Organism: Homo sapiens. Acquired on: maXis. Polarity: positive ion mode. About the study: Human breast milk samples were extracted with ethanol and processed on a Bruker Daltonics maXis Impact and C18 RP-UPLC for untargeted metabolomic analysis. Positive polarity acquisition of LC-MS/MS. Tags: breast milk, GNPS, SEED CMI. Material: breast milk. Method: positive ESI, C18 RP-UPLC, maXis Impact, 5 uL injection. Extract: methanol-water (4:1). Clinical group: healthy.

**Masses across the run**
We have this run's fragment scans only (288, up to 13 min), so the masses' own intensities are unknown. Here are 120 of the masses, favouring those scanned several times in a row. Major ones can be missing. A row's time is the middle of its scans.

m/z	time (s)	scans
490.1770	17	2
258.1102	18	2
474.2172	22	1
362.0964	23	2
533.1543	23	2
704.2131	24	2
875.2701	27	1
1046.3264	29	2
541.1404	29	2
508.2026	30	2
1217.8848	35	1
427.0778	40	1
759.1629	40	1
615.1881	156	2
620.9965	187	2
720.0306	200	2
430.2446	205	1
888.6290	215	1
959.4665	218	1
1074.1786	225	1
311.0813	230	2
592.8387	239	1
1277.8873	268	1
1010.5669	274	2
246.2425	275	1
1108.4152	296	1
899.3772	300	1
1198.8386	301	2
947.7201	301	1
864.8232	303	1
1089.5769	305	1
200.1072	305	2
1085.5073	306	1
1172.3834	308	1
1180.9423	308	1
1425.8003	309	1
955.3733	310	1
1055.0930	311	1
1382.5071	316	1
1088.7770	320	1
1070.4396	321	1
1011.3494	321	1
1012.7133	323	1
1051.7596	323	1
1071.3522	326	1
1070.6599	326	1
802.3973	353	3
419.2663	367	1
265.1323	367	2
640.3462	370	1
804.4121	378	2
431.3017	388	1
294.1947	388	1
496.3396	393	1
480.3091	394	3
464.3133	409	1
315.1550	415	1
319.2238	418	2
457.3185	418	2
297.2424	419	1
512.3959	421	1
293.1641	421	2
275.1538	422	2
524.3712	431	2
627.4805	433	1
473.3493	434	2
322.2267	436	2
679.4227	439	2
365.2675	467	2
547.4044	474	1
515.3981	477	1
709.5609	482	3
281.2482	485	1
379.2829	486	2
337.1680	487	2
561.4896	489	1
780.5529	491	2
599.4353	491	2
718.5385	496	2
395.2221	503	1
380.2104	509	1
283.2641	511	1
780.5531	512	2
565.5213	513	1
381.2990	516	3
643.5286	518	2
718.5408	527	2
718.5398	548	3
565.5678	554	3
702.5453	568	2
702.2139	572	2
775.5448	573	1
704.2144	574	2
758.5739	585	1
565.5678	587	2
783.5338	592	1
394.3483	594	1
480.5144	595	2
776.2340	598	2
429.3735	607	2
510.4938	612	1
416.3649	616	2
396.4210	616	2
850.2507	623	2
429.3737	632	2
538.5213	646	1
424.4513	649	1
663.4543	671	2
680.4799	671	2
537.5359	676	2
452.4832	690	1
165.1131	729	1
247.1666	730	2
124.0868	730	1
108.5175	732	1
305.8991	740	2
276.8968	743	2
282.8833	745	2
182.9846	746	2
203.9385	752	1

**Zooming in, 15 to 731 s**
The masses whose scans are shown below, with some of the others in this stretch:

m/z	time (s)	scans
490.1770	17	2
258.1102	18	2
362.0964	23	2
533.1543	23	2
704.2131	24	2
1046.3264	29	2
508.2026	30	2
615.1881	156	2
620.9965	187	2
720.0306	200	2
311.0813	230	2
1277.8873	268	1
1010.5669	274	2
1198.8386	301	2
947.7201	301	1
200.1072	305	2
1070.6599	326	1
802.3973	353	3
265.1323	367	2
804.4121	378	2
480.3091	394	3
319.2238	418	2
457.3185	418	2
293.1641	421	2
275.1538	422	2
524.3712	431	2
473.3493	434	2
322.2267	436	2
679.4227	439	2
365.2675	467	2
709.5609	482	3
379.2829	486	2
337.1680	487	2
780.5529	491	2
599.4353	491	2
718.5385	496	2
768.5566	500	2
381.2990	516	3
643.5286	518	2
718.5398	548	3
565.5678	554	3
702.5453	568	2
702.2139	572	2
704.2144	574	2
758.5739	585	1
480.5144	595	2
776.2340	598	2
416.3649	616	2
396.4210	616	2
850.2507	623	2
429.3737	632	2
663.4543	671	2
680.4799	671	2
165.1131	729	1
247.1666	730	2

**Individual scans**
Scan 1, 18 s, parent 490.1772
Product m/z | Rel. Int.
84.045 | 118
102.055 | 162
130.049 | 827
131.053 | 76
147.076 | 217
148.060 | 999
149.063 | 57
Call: Likely magnesium adduct ion: MgC17H30N4O11+. Confidence 0.56.

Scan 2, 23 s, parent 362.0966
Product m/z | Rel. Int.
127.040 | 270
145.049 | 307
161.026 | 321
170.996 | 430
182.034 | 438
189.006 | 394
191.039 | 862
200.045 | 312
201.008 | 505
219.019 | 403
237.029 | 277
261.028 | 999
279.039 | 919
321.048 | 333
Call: Mass differences fit C6H10O5 to 200.045, C6H12O6 to 182.034. Fragments with one fitting formula: 127.040 C6H7O3+.

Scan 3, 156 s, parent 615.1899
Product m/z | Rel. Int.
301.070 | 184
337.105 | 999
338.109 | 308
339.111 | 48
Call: No annotation.

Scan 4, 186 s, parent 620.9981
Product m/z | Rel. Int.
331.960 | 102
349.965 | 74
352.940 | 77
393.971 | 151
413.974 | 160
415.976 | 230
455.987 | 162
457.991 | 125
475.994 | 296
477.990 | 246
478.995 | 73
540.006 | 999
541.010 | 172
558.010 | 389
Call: Likely inorganic or metal-containing ion. Confidence 0.80.

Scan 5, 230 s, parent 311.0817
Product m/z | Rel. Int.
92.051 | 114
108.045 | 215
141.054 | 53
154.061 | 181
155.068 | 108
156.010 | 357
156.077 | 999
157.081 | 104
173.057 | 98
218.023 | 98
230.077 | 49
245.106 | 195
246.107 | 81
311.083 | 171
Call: Likely Sulfadimethoxine, COc1cc(NS(=O)(=O)c2ccc(N)cc2)nc(OC)n1 (C12H14N4O4S, [M+H]+). Confidence 0.76. Class: Benzene and substituted derivatives.
Peak assignments: m/z 108.045 C6H6NO+; m/z 141.054 C7H9O3+; m/z 154.061 C6H8N3O2+ (piece *Nc1cc(OC)nc(OC)n1); m/z 155.068 C6H9N3O2+•; m/z 156.010 C4H4N4OS+•; m/z 156.077 C6H10N3O2+ (piece *Nc1cc(OC)nc(OC)n1); m/z 218.023 C6H8N3O4S+ (piece *S(=O)(=O)Nc1cc(OC)nc(OC)n1); m/z 311.083 C12H15N4O4S+ (precursor)
Possible structures for C12H14N4O4S [M+H]+ (probability): Sulfadimethoxine, COc1cc(NS(=O)(=O)c2ccc(N)cc2)nc(OC)n1: 76%; sulphamoprine, COc1cc(OC)nc(NS(=O)(=O)c2ccc(N)cc2)n1: 9%; Sulfadoxine, COc1ncnc(NS(=O)(=O)c2ccc(N)cc2)c1OC: 5%; not listed: 10%

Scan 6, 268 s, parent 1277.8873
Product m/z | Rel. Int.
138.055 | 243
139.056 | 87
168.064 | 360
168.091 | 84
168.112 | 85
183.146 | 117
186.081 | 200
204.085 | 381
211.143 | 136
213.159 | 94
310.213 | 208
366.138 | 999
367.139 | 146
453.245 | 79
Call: Fragments with one fitting formula: 138.055 C7H8NO2+.

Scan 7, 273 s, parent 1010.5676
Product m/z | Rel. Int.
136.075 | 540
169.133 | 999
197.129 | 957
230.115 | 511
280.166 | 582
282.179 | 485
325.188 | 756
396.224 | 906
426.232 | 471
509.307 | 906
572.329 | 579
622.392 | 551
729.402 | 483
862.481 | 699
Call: Unknown.

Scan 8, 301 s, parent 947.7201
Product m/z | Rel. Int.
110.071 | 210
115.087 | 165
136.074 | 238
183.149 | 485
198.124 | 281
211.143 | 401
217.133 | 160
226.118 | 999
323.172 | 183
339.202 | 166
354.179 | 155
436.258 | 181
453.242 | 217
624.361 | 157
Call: Fragments with one fitting formula: 115.087 C5H11N2O+, 110.071 C5H8N3+. Possible markers: 110.071 (histidine immonium).

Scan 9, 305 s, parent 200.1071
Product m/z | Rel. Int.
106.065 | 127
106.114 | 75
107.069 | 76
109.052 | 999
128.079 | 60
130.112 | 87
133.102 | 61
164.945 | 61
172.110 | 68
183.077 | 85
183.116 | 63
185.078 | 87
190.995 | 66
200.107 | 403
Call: Ion C13H14NO+, likely [M+H]+ of C13H13NO; structure open. Confidence 0.93. Class: Benzene and substituted derivatives. This scan alone may not settle the call.
Peak assignments: m/z 106.065 C7H8N+ (C6H6O lost); m/z 109.052 C6H7NO+•; m/z 200.107 C13H14NO+ (precursor)

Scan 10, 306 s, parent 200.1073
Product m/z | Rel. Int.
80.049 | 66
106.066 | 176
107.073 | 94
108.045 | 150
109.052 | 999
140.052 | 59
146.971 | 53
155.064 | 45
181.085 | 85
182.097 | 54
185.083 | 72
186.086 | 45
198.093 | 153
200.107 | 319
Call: Ion C13H14NO+, likely [M+H]+ of C13H13NO; structure open. Confidence 0.94. Class: Benzene and substituted derivatives.
Peak assignments: m/z 80.049 C5H6N+; m/z 106.066 C7H8N+ (C6H6O lost); m/z 108.045 C6H6NO+ (C7H8 lost); m/z 109.052 C6H7NO+•; m/z 182.097 C13H12N+ (H2O lost); m/z 200.107 C13H14NO+ (precursor)

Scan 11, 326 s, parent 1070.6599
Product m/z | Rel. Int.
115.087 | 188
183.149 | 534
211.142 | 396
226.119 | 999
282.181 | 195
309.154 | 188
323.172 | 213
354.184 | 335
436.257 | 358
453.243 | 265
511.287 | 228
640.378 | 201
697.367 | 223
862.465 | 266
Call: Fragments with one fitting formula: 115.087 C5H11N2O+.

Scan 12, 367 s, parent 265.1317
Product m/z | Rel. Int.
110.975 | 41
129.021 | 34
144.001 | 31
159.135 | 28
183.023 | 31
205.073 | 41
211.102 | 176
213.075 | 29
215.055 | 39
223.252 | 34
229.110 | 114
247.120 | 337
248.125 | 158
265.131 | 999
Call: Mass differences fit H2O to 247.120, 2 H2O to 229.110.

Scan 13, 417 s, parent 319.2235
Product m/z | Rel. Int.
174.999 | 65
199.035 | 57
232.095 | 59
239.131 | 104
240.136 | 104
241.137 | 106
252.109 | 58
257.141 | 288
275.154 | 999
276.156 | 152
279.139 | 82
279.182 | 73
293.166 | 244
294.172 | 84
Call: Tentative composition C18H32NaO3+. Another ion of the same compound would help confirm this. Much of the strong signal is not assigned to this ion.

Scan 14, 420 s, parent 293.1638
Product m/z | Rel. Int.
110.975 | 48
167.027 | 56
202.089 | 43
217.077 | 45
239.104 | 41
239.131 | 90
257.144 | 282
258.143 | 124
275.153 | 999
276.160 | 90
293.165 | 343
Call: Mass differences fit H2O to 275.153. Candidate ion formulas, none certain: C19H21N2O+, score 0.94. The first would be C19H20N2O as [M+H]+.

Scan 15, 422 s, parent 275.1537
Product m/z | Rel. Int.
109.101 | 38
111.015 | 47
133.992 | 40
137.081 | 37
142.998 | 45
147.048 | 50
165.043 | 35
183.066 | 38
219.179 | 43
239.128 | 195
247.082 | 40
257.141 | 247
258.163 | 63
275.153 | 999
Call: Fragments with one fitting formula: 109.101 C8H13+.

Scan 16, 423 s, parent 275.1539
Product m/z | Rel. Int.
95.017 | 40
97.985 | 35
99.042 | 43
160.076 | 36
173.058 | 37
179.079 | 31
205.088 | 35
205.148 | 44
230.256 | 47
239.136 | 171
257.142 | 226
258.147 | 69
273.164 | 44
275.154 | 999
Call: Mass differences fit H2O to 257.142.

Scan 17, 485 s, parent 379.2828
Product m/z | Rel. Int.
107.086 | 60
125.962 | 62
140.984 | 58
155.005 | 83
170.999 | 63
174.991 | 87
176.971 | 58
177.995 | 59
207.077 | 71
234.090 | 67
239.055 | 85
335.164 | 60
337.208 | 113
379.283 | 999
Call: Tentative composition C21H40NaO4+. Another ion of the same compound would help confirm this.

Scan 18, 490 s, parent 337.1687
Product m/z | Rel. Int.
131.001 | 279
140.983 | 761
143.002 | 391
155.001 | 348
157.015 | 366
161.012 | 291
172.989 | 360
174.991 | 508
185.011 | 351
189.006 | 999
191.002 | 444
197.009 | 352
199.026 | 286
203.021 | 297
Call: Likely metal adduct ion. Confidence 0.71.

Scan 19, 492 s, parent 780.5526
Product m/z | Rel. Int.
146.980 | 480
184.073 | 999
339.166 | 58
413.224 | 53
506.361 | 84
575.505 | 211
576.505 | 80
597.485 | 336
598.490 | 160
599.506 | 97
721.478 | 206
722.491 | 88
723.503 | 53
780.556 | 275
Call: A weak lead: PC 36:5, C44H78NO8P, [M+H]+. Confidence 0.56.
Peak assignments: m/z 184.073 C5H15NO4P+; m/z 506.361 C26H53NO6P+; m/z 721.478 C41H70O8P+ (C3H9N lost); m/z 780.556 C44H79NO8P+ (precursor)

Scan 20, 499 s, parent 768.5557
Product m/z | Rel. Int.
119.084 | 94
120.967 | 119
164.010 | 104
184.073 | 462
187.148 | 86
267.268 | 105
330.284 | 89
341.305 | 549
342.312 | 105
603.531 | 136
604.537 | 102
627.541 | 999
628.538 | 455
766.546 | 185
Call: Ion formula C43H79NO8P+; adduct and structure open.

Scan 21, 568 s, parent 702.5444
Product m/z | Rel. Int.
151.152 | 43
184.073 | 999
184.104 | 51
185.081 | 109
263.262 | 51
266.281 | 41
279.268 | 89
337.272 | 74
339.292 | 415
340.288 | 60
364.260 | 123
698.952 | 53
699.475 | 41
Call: Ion formula C39H77NO7P+; adduct and structure open. Confidence 0.96. Class: Glycerophospholipids.
Peak assignments: m/z 184.073 C5H15NO4P+; m/z 185.081 C9H13O4+; m/z 279.268 C19H35O+; m/z 337.272 C21H37O3+; m/z 339.292 C24H37N+•; m/z 364.260 C18H39NO4P+

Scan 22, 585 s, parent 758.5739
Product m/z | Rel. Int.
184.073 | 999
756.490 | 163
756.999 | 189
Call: [M+H]+ of PC 34:2, C42H80NO8P. Confidence 0.95.
Peak assignments: m/z 184.073 C5H15NO4P+

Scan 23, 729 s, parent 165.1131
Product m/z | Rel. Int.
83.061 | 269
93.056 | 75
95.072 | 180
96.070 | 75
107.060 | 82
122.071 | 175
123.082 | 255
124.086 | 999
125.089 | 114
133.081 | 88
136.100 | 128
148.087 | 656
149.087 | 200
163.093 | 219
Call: Ion formula C8H13N4+; adduct and structure open. Confidence 0.94.
Peak assignments: m/z 83.061 C4H7N2+ (C4H6N2 lost); m/z 107.060 C6H7N2+ (C2H6N2 lost); m/z 122.071 C6H8N3+ (C2H5N lost); m/z 124.086 C6H10N3+ (C2H3N lost); m/z 148.087 C8H10N3+ (NH3 lost)

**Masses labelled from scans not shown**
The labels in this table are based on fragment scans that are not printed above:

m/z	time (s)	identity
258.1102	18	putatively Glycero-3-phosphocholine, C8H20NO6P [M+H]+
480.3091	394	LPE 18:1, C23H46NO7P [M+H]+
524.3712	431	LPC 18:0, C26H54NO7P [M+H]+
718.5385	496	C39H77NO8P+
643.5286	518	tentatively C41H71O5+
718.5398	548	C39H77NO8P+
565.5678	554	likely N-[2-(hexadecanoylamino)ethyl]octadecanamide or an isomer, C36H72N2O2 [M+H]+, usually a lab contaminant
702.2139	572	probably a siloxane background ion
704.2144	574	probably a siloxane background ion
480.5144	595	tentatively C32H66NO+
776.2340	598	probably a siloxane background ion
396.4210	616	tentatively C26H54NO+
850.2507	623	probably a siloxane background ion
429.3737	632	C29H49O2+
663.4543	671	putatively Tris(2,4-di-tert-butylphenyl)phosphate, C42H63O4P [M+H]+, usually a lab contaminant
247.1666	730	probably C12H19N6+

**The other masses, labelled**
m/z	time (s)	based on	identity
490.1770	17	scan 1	probably a magnesium adduct ion
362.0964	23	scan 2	unknown
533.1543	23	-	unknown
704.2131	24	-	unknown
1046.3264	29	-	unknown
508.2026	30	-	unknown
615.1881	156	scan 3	unknown
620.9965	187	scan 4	probably an inorganic or metal-containing ion
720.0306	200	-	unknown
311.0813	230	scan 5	likely Sulfadimethoxine, C12H14N4O4S [M+H]+, often an added standard
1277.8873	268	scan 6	unknown
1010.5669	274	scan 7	unknown
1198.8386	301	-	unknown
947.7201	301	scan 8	unknown
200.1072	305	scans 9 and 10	probably C13H13NO [M+H]+
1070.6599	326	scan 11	unknown
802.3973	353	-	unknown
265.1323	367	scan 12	unknown
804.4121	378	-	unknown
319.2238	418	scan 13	tentatively C18H32NaO3+ (the spectrum may be mixed)
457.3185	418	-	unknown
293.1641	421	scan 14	unknown
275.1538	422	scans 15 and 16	unknown
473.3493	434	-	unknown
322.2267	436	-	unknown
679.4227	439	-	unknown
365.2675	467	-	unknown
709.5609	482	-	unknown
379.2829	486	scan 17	tentatively C21H40NaO4+
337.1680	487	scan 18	probably a metal adduct ion
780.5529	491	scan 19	tentatively PC 36:5, C44H78NO8P [M+H]+
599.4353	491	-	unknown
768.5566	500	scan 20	probably C43H79NO8P+
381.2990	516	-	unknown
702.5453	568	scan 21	C39H77NO7P+
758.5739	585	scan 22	PC 34:2, C42H80NO8P [M+H]+
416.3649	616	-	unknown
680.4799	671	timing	probably [M+NH4]+ of the molecule that gives 663.4543 (putatively Tris(2,4-di-tert-butylphenyl)phosphate), usually a lab contaminant
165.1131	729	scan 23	C8H13N4+

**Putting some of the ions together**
- At 671 s, 2 masses probably come from one molecule, putatively Tris(2,4-di-tert-butylphenyl)phosphate (C42H63O4P), usually a lab contaminant: 663.4543 [M+H]+ and 680.4799 [M+NH4]+.